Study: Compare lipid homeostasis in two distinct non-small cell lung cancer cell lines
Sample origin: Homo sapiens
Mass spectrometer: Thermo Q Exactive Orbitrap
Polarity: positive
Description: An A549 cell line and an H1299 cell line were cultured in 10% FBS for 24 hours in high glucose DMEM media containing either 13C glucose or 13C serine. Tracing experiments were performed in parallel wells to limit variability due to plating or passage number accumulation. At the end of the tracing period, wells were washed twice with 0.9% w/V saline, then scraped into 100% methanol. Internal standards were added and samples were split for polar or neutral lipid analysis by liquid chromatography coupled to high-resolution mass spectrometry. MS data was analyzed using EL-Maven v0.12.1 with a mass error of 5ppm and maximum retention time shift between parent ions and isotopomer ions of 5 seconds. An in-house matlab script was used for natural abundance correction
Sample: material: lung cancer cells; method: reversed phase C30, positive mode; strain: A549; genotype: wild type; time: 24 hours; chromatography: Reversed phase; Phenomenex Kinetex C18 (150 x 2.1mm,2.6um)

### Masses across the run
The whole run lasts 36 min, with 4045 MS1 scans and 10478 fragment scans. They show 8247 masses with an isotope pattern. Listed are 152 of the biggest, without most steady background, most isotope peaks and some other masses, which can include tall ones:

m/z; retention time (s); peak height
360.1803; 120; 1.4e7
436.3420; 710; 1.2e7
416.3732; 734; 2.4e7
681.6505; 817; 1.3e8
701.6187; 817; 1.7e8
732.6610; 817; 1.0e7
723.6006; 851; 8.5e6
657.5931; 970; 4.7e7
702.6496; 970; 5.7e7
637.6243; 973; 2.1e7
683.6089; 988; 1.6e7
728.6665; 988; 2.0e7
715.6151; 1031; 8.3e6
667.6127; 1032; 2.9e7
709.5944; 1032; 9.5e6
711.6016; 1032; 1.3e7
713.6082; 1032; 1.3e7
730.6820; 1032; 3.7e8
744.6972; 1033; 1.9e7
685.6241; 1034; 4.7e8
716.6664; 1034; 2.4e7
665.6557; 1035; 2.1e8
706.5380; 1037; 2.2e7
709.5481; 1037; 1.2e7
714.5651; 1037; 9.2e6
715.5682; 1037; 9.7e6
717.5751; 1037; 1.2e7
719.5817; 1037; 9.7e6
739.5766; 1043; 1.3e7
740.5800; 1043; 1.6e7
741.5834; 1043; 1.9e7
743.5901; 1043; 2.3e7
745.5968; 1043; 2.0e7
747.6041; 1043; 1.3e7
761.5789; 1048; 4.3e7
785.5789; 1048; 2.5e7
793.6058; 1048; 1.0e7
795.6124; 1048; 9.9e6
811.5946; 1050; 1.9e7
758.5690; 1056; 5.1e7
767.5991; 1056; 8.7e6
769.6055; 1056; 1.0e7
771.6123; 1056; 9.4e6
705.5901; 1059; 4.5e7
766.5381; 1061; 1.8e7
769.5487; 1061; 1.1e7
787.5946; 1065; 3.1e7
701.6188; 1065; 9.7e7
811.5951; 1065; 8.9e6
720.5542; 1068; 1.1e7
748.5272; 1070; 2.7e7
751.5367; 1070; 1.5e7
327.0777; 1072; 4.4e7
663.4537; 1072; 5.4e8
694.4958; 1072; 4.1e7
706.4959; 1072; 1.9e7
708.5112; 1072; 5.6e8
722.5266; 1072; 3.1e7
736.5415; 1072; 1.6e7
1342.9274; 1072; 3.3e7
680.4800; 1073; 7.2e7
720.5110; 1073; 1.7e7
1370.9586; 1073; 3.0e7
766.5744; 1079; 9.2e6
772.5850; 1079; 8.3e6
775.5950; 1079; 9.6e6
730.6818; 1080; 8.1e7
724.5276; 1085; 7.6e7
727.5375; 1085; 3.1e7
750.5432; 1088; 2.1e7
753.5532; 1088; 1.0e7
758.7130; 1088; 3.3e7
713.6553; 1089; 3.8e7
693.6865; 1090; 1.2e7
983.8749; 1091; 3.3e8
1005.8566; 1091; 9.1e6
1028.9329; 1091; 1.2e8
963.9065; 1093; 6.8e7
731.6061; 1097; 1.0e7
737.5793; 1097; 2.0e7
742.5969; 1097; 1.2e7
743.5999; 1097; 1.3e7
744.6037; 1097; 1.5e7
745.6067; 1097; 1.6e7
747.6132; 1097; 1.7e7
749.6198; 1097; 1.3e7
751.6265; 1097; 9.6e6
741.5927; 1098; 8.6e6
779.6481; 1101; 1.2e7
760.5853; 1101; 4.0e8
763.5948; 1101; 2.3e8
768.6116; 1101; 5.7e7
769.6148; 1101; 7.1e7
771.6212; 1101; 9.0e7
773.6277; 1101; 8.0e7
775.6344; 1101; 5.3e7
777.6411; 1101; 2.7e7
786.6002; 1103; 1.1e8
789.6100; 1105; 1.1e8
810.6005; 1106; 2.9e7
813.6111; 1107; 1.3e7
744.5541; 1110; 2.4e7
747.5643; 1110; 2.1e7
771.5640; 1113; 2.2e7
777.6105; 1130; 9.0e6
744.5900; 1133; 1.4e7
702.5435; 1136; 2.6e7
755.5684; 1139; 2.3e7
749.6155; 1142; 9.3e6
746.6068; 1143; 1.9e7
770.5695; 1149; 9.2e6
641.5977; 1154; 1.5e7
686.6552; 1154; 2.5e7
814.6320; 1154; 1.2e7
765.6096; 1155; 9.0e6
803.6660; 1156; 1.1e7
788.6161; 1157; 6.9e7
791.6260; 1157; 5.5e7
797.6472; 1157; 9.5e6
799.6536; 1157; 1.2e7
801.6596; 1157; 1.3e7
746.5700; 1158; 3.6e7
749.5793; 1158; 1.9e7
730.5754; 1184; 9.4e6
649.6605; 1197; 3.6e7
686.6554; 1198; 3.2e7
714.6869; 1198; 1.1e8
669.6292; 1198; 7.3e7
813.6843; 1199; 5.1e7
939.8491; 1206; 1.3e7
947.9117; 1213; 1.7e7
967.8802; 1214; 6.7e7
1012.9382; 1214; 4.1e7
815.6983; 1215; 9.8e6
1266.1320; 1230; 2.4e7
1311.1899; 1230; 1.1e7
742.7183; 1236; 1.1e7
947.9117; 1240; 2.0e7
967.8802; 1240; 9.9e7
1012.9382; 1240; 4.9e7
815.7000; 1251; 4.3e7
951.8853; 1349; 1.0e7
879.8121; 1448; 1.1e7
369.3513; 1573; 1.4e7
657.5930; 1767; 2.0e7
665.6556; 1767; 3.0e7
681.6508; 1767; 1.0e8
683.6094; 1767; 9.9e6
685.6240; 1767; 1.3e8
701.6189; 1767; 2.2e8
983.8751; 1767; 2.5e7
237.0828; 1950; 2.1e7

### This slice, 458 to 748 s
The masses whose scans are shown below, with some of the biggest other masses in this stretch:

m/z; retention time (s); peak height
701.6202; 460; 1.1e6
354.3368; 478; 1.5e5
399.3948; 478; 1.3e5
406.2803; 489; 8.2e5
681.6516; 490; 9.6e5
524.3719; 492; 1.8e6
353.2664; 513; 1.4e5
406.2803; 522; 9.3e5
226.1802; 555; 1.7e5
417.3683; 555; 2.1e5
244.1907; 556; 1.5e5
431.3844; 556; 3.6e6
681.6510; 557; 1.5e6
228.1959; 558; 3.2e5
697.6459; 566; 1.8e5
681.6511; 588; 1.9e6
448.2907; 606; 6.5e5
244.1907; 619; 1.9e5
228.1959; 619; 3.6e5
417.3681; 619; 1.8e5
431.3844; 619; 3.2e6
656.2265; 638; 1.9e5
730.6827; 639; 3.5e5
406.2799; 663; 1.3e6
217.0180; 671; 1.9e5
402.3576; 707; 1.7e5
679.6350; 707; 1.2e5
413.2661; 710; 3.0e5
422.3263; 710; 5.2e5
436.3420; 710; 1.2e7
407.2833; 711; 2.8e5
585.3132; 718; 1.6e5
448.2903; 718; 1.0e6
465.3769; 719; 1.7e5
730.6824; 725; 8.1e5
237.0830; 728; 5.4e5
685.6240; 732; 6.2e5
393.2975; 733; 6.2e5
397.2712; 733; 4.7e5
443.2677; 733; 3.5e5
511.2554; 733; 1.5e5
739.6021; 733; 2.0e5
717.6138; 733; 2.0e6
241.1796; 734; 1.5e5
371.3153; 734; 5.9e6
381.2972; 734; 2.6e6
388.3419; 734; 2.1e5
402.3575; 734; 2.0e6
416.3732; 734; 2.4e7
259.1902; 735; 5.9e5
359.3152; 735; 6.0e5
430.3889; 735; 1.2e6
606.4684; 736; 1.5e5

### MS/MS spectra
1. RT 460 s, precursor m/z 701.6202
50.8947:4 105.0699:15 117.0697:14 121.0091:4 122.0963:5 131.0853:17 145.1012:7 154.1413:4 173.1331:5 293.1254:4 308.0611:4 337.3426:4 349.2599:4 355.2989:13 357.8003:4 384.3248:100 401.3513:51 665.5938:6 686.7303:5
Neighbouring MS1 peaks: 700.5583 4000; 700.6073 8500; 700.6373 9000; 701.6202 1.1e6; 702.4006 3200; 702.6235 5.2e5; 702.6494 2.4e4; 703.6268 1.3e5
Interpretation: Tentatively CCCCCCC(O)CCCCCCCCCCC(=O)NCc1cccc(CNC(=O)CCCCCCCCCCC(O)CCCCCC)c1 or a related isomer (C44H80N2O4, [M+H]+). (p = 0.52). Likely class: Fatty Acyls.
Assigned peaks: 105.0699 = C8H9+; 117.0697 = C9H9+; 122.0963 = C8H12N+; 131.0853 = C10H11+; 145.1012 = C11H13+; 173.1331 = C13H17+; 355.2989 = C25H39O+; 384.3248 = C26H42NO+; 401.3513 = C26H45N2O+; 665.5938 = C44H77N2O2+ (loss of 2 H2O)

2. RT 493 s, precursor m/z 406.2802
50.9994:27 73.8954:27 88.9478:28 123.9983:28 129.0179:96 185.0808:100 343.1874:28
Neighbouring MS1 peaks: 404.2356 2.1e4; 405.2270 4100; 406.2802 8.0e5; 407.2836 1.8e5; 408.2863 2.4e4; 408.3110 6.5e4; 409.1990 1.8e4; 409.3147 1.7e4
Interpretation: Ion formula probably C20H40NO7+. A better scan would help confirm this. (p = 0.70).
Structure candidates for C20H36O7 [M+NH4]+, most likely first: CCCCCCOC(=O)C(O)(CC(=O)OCCCC)CC(=O)OCCCC, p=0.18; CCCCCCCCCCCCOC(=O)CC(O)(CC(=O)OCC)C(=O)O, p=0.03; CCCCCCCOC(=O)CC(O)(CC(=O)OCCCCCCC)C(=O)O, p=0.03; CCCCCCCCCOC(=O)CC(O)(CC(=O)OCCCCC)C(=O)O, p=0.03; 2-hydroxy-2-(2-oxo-2-tetradecoxyethyl)butanedioic acid, CCCCCCCCCCCCCCOC(=O)CC(O)(CC(=O)O)C(=O)O, p=0.03; not listed, p=0.70
Assigned peaks: 129.0179 = C5H5O4+; 185.0808 = C9H13O4+

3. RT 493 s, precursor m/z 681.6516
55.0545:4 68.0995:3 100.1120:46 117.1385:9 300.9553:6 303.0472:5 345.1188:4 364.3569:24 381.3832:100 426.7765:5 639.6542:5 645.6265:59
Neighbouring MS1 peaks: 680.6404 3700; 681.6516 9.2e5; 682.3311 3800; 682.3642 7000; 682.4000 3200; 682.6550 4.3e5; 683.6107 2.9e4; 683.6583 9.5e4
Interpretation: Tentatively CCCCCCC(O)CCCCCCCCCCC(=O)NCCCCCCNC(=O)CCCCCCCCCCC(O)CCCCCC or a related isomer (C42H84N2O4, [M+H]+). (p = 0.51). Likely class: Fatty Acyls.
Assigned peaks: 100.1120 = C6H14N+; 117.1385 = C6H17N2+; 364.3569 = C24H46NO+; 381.3832 = C24H49N2O+; 645.6265 = C42H81N2O2+ (loss of 2 H2O)

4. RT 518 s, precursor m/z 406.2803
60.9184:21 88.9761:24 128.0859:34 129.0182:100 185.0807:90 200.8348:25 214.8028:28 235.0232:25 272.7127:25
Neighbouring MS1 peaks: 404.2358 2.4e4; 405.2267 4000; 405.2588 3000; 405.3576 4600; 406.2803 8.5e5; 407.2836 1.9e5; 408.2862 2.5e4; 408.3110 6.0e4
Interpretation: Ion C20H40NO7+, likely [M+NH4]+ of C20H36O7; structure open. A better scan would help confirm this. (p = 0.93).
Structure candidates for C20H36O7 [M+NH4]+, most likely first: CCCCCCOC(=O)C(O)(CC(=O)OCCCC)CC(=O)OCCCC, p=0.25; CCCCCCOC(=O)CC(O)(CC(=O)OCCCC)C(=O)OCCCC (in silico), p=0.13; tributyl 2-ethoxypropane-1,2,3-tricarboxylate, CCCCOC(=O)CC(CC(=O)OCCCC)(OCC)C(=O)OCCCC, p=0.03; not listed, p=0.59
Assigned peaks: 129.0182 = C5H5O4+; 185.0807 = C9H13O4+

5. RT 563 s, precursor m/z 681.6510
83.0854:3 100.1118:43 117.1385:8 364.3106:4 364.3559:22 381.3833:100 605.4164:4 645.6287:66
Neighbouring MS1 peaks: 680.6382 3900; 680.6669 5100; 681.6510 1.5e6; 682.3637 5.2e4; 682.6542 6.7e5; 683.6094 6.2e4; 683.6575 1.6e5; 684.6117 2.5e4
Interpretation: Tentatively CCCCCCC(O)CCCCCCCCCCC(=O)NCCCCCCNC(=O)CCCCCCCCCCC(O)CCCCCC or a related isomer (C42H84N2O4, [M+H]+). (p = 0.51).
Assigned peaks: 100.1118 = C6H14N+; 117.1385 = C6H17N2+; 364.3559 = C24H46NO+; 381.3833 = C24H49N2O+; 645.6287 = C42H81N2O2+ (loss of 2 H2O)

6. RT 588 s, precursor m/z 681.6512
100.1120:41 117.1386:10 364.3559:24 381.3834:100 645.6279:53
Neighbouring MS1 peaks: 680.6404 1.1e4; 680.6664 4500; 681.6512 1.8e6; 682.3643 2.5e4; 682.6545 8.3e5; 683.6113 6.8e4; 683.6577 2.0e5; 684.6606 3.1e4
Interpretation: Tentatively CCCCCCC(O)CCCCCCCCCCC(=O)NCCCCCCNC(=O)CCCCCCCCCCC(O)CCCCCC or a related isomer (C42H84N2O4, [M+H]+). (p = 0.51).
Assigned peaks: 100.1120 = C6H14N+; 117.1386 = C6H17N2+; 364.3559 = C24H46NO+; 381.3834 = C24H49N2O+; 645.6279 = C42H81N2O2+ (loss of 2 H2O)

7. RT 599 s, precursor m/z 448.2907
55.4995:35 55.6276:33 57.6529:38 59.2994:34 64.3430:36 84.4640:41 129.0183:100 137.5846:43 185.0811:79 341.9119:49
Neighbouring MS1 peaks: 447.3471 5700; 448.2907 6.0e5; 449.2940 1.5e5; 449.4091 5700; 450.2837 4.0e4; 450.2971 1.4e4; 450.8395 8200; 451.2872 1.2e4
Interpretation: Ion formula probably C22H42NO8+. Some main peaks are unassigned, so the spectrum may be mixed.

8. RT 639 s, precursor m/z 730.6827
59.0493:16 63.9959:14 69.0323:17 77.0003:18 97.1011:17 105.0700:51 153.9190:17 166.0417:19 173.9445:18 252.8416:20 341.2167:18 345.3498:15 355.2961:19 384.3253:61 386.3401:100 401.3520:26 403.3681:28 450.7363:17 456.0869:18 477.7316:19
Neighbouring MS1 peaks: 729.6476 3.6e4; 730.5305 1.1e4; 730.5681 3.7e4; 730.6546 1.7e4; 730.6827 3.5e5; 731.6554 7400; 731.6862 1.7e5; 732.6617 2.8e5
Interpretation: By mass alone: 105.0700 C8H9+, 97.1011 C7H13+, 59.0493 C3H7O+.

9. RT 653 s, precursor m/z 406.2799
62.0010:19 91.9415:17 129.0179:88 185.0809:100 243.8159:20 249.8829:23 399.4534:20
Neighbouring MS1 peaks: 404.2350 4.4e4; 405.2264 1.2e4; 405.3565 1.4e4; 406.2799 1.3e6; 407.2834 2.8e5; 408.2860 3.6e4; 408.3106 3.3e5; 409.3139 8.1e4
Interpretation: Ion C20H40NO7+, likely [M+NH4]+ of C20H36O7; structure open. (p = 0.93). Likely class: Carboxylic acids and derivatives. A better scan would help confirm this.
Structure candidates for C20H36O7 [M+NH4]+, most likely first: CCCCCCOC(=O)C(O)(CC(=O)OCCCC)CC(=O)OCCCC, p=0.25; CCCCCCOC(=O)CC(O)(CC(=O)OCCCC)C(=O)OCCCC (in silico), p=0.13; tributyl 2-ethoxypropane-1,2,3-tricarboxylate, CCCCOC(=O)CC(CC(=O)OCCCC)(OCC)C(=O)OCCCC, p=0.03; not listed, p=0.59
Assigned peaks: 129.0179 = C5H5O4+; 185.0809 = C9H13O4+

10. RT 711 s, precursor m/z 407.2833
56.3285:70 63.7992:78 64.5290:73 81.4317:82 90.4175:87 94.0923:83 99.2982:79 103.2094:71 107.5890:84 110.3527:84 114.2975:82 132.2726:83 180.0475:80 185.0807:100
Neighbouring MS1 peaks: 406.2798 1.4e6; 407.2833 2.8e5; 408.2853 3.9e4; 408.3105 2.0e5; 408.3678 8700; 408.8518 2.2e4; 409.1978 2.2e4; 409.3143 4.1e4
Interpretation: Ion formula probably C20H40NO7+. What was isolated is the M+1 isotope of that ion.

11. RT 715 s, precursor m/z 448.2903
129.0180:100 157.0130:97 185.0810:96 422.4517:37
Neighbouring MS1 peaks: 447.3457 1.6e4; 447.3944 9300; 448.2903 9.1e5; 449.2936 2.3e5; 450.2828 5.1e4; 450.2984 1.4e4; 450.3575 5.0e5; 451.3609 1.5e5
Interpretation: Ion formula probably C22H42NO8+. (p = 0.79).
Structure candidates for C22H38O8 [M+NH4]+, most likely first: 2-(2-acetyloxy-2-oxoethyl)-2-tetradecoxybutanedioic acid, CCCCCCCCCCCCCCOC(CC(=O)O)(CC(=O)OC(C)=O)C(=O)O, p=0.12; 2-(2-hexadecanoyloxy-2-oxoethyl)-2-hydroxybutanedioic acid, CCCCCCCCCCCCCCCC(=O)OC(=O)CC(O)(CC(=O)O)C(=O)O, p=0.07; 2-hexadecanoyloxypropane-1,2,3-tricarboxylic acid, CCCCCCCCCCCCCCCC(=O)OC(CC(=O)O)(CC(=O)O)C(=O)O, p=0.04; not listed, p=0.77
Assigned peaks: 129.0180 = C5H5O4+; 157.0130 = C6H5O5+; 185.0810 = C9H13O4+

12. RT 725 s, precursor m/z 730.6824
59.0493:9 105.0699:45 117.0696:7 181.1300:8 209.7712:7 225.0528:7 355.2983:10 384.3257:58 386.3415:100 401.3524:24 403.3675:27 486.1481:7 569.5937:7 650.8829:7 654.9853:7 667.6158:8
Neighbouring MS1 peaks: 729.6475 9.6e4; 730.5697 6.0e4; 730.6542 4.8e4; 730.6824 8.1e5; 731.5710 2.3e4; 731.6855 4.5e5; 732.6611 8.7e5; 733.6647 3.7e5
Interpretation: By mass alone: 117.0696 C9H9+, 105.0699 C8H9+, 59.0493 C3H7O+. Ranked ion formulas (unconfirmed): C44H93NO4P+, score 0.44; C46H88N3O3+, score 0.17.

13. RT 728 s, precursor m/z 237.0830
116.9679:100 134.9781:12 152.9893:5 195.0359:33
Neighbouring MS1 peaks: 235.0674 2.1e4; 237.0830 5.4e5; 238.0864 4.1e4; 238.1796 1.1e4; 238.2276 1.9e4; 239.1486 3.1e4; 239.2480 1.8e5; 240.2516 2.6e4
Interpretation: Reads as inorganic or metal-containing ion. (p = 0.93)

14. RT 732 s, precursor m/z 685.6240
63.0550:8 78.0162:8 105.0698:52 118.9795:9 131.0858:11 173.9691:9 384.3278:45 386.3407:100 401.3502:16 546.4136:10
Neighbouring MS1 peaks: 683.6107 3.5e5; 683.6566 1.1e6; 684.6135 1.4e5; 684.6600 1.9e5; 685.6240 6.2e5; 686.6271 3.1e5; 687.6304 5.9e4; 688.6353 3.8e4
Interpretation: Ion C44H81N2O3+, likely [M+H]+ of C44H80N2O3; structure open. (p = 0.80). Likely class: Fatty Acyls.
Assigned peaks: 105.0698 = C8H9+; 131.0858 = C10H11+; 384.3278 = C26H42NO+; 386.3407 = C26H44NO+; 401.3502 = C26H45N2O+

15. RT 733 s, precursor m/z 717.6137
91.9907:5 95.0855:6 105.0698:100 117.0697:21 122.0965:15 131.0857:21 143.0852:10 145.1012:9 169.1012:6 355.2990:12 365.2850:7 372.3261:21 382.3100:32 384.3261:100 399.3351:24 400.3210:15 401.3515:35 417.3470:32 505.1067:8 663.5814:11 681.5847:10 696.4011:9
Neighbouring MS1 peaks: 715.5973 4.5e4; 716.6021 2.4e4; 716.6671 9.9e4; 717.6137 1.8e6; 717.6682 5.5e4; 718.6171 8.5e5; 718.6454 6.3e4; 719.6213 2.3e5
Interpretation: Mass differences fit 3 H2O to 663.5814. By mass alone: 169.1012 C13H13+, 145.1012 C11H13+, 143.0852 C11H11+, 131.0857 C10H11+, 122.0965 C8H12N+, 117.0697 C9H9+, 105.0698 C8H9+, 95.0855 C7H11+. Ranked ion formulas (unconfirmed): C44H81N2O5+, score 0.32.

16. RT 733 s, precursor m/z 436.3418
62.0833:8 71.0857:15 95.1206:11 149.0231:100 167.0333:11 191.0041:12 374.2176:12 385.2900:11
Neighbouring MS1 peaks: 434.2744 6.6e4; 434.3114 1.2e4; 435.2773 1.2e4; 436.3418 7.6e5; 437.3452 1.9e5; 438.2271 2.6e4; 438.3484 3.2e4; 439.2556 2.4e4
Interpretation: Ion C26H46NO4+, likely [M+NH4]+ of C26H42O4; structure open. (p = 0.90).
Structure candidates for C26H42O4 [M+NH4]+, most likely first: Dinonyl phthalate, CCCCCCCCCOC(=O)c1ccccc1C(=O)OCCCCCCCCC, p=0.11; Octyl decyl phthalate, CCCCCCCCCCOC(=O)c1ccccc1C(=O)OCCCCCCCC, p=0.05; 1-O-heptyl 2-O-undecyl benzene-1,2-dicarboxylate, CCCCCCCCCCCOC(=O)c1ccccc1C(=O)OCCCCCCC, p=0.04; bis(2-ethylheptyl) benzene-1,2-dicarboxylate, CCCCCC(CC)COC(=O)c1ccccc1C(=O)OCC(CC)CCCCC, p=0.03; not listed, p=0.77
Assigned peaks: 71.0857 = C5H11+; 149.0231 = C8H5O3+; 167.0333 = C8H7O4+

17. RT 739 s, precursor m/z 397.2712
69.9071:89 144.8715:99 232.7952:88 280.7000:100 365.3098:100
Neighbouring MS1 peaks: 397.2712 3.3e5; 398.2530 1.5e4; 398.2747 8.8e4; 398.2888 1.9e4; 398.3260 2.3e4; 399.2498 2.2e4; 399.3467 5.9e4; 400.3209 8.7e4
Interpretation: The ion is C21H42KO4+. This ion alone may not settle the call. Some main peaks are unassigned, so the spectrum may be mixed.

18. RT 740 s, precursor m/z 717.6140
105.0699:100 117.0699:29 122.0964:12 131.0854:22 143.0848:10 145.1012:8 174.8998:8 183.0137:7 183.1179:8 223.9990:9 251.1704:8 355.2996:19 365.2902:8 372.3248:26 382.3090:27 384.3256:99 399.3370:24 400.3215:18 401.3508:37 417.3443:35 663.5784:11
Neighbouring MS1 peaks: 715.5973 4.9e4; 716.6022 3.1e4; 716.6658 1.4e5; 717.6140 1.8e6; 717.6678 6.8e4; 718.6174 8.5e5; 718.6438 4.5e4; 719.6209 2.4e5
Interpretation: By mass alone: 145.1012 C11H13+, 143.0848 C11H11+, 131.0854 C10H11+, 122.0964 C8H12N+, 117.0699 C9H9+, 105.0699 C8H9+. Ranked ion formulas (unconfirmed): C44H81N2O5+, score 0.29.

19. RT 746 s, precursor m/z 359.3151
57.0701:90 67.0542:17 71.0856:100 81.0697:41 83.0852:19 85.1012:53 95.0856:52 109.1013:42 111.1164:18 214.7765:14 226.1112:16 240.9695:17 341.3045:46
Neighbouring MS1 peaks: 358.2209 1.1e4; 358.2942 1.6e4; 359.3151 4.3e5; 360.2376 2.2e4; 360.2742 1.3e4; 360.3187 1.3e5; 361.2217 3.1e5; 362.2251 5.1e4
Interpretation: Appears at about the same time as scan 17, and together they fit one molecule, C21H42O4, as [M+K]+ there and [M+H]+ here. Tentative: MG 18:0 (C21H42O4, [M+H]+).
Assigned peaks: 57.0701 = C4H9+; 67.0542 = C5H7+; 71.0856 = C5H11+; 81.0697 = C6H9+; 83.0852 = C6H11+; 85.1012 = C6H13+; 95.0856 = C7H11+; 109.1013 = C8H13+; 111.1164 = C8H15+; 341.3045 = C21H41O3+ (loss of H2O)

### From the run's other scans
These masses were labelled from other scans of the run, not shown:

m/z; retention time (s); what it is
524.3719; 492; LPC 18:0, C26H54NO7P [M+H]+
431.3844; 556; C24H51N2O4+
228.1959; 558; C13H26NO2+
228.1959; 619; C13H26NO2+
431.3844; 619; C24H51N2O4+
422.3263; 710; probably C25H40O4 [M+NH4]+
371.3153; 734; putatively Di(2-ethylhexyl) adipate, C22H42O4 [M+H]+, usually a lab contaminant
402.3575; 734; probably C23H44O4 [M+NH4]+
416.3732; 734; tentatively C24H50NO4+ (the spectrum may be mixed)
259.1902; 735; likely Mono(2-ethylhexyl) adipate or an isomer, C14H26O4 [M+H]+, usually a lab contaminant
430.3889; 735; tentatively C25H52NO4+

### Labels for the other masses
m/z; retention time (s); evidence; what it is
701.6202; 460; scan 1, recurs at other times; tentatively CCCCCCC(O)CCCCCCCCCCC(=O)NCc1cccc(CNC(=O)CCCCCCCCCCC(O)CCCCCC)c1 or an isomer, C44H80N2O4 [M+H]+, usually a lab contaminant (perhaps background, or a peak's tail)
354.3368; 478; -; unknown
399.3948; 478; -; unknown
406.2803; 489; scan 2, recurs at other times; tentatively C20H40NO7+ (perhaps background, or a peak's tail)
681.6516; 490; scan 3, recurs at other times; tentatively CCCCCCC(O)CCCCCCCCCCC(=O)NCCCCCCNC(=O)CCCCCCCCCCC(O)CCCCCC or an isomer, C42H84N2O4 [M+H]+, usually a lab contaminant (perhaps background, or a peak's tail)
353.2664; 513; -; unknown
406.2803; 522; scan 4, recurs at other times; probably C20H36O7 [M+NH4]+ (perhaps background, or a peak's tail)
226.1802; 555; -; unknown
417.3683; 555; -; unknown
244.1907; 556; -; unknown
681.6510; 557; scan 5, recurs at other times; tentatively CCCCCCC(O)CCCCCCCCCCC(=O)NCCCCCCNC(=O)CCCCCCCCCCC(O)CCCCCC or an isomer, C42H84N2O4 [M+H]+, usually a lab contaminant (perhaps background, or a peak's tail)
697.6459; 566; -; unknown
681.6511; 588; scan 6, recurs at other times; tentatively CCCCCCC(O)CCCCCCCCCCC(=O)NCCCCCCNC(=O)CCCCCCCCCCC(O)CCCCCC or an isomer, C42H84N2O4 [M+H]+, usually a lab contaminant (perhaps background, or a peak's tail)
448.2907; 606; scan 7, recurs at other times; tentatively C22H42NO8+ (the spectrum may be mixed) (perhaps background, or a peak's tail)
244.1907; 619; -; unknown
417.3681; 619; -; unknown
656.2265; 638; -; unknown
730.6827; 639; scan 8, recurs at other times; unknown (perhaps background, or a peak's tail)
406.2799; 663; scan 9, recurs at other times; probably C20H36O7 [M+NH4]+ (perhaps background, or a peak's tail)
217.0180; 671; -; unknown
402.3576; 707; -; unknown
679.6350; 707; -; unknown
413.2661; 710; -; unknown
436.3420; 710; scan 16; probably C26H42O4 [M+NH4]+
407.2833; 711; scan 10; perhaps an isotope peak of C20H40NO7+
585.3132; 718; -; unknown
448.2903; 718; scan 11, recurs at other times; tentatively C22H42NO8+ (perhaps background, or a peak's tail)
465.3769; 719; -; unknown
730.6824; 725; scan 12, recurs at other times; unknown (perhaps background, or a peak's tail)
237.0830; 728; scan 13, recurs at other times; probably an inorganic or metal-containing ion (perhaps background, or a peak's tail)
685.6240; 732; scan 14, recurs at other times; probably C44H80N2O3 [M+H]+ (perhaps background, or a peak's tail)
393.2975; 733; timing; probably [M+Na]+ of the molecule that gives 371.3153 (putatively Di(2-ethylhexyl) adipate), usually a lab contaminant
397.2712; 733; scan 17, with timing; probably [M+K]+ of the molecule that gives 359.3152 (tentatively MG 18:0 or an isomer)
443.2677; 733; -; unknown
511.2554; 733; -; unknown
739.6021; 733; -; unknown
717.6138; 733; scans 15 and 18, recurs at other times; unknown (perhaps background, or a peak's tail)
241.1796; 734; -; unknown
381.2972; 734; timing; probably [M+Na]+ of the molecule that gives 359.3152 (tentatively MG 18:0 or an isomer)
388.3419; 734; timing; probably [M+NH4]+ of the molecule that gives 371.3153 (putatively Di(2-ethylhexyl) adipate), usually a lab contaminant
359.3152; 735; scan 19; tentatively MG 18:0 or an isomer, C21H42O4 [M+H]+
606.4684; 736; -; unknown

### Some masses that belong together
- At 734 s, 3 masses probably come from one molecule, putatively Di(2-ethylhexyl) adipate (C22H42O4), usually a lab contaminant: 371.3153 [M+H]+, 393.2975 [M+Na]+ and 388.3419 [M+NH4]+.
- At 735 s, 3 masses probably come from one molecule, tentatively MG 18:0 or an isomer (C21H42O4): 359.3152 [M+H]+, 381.2972 [M+Na]+ and 397.2712 [M+K]+.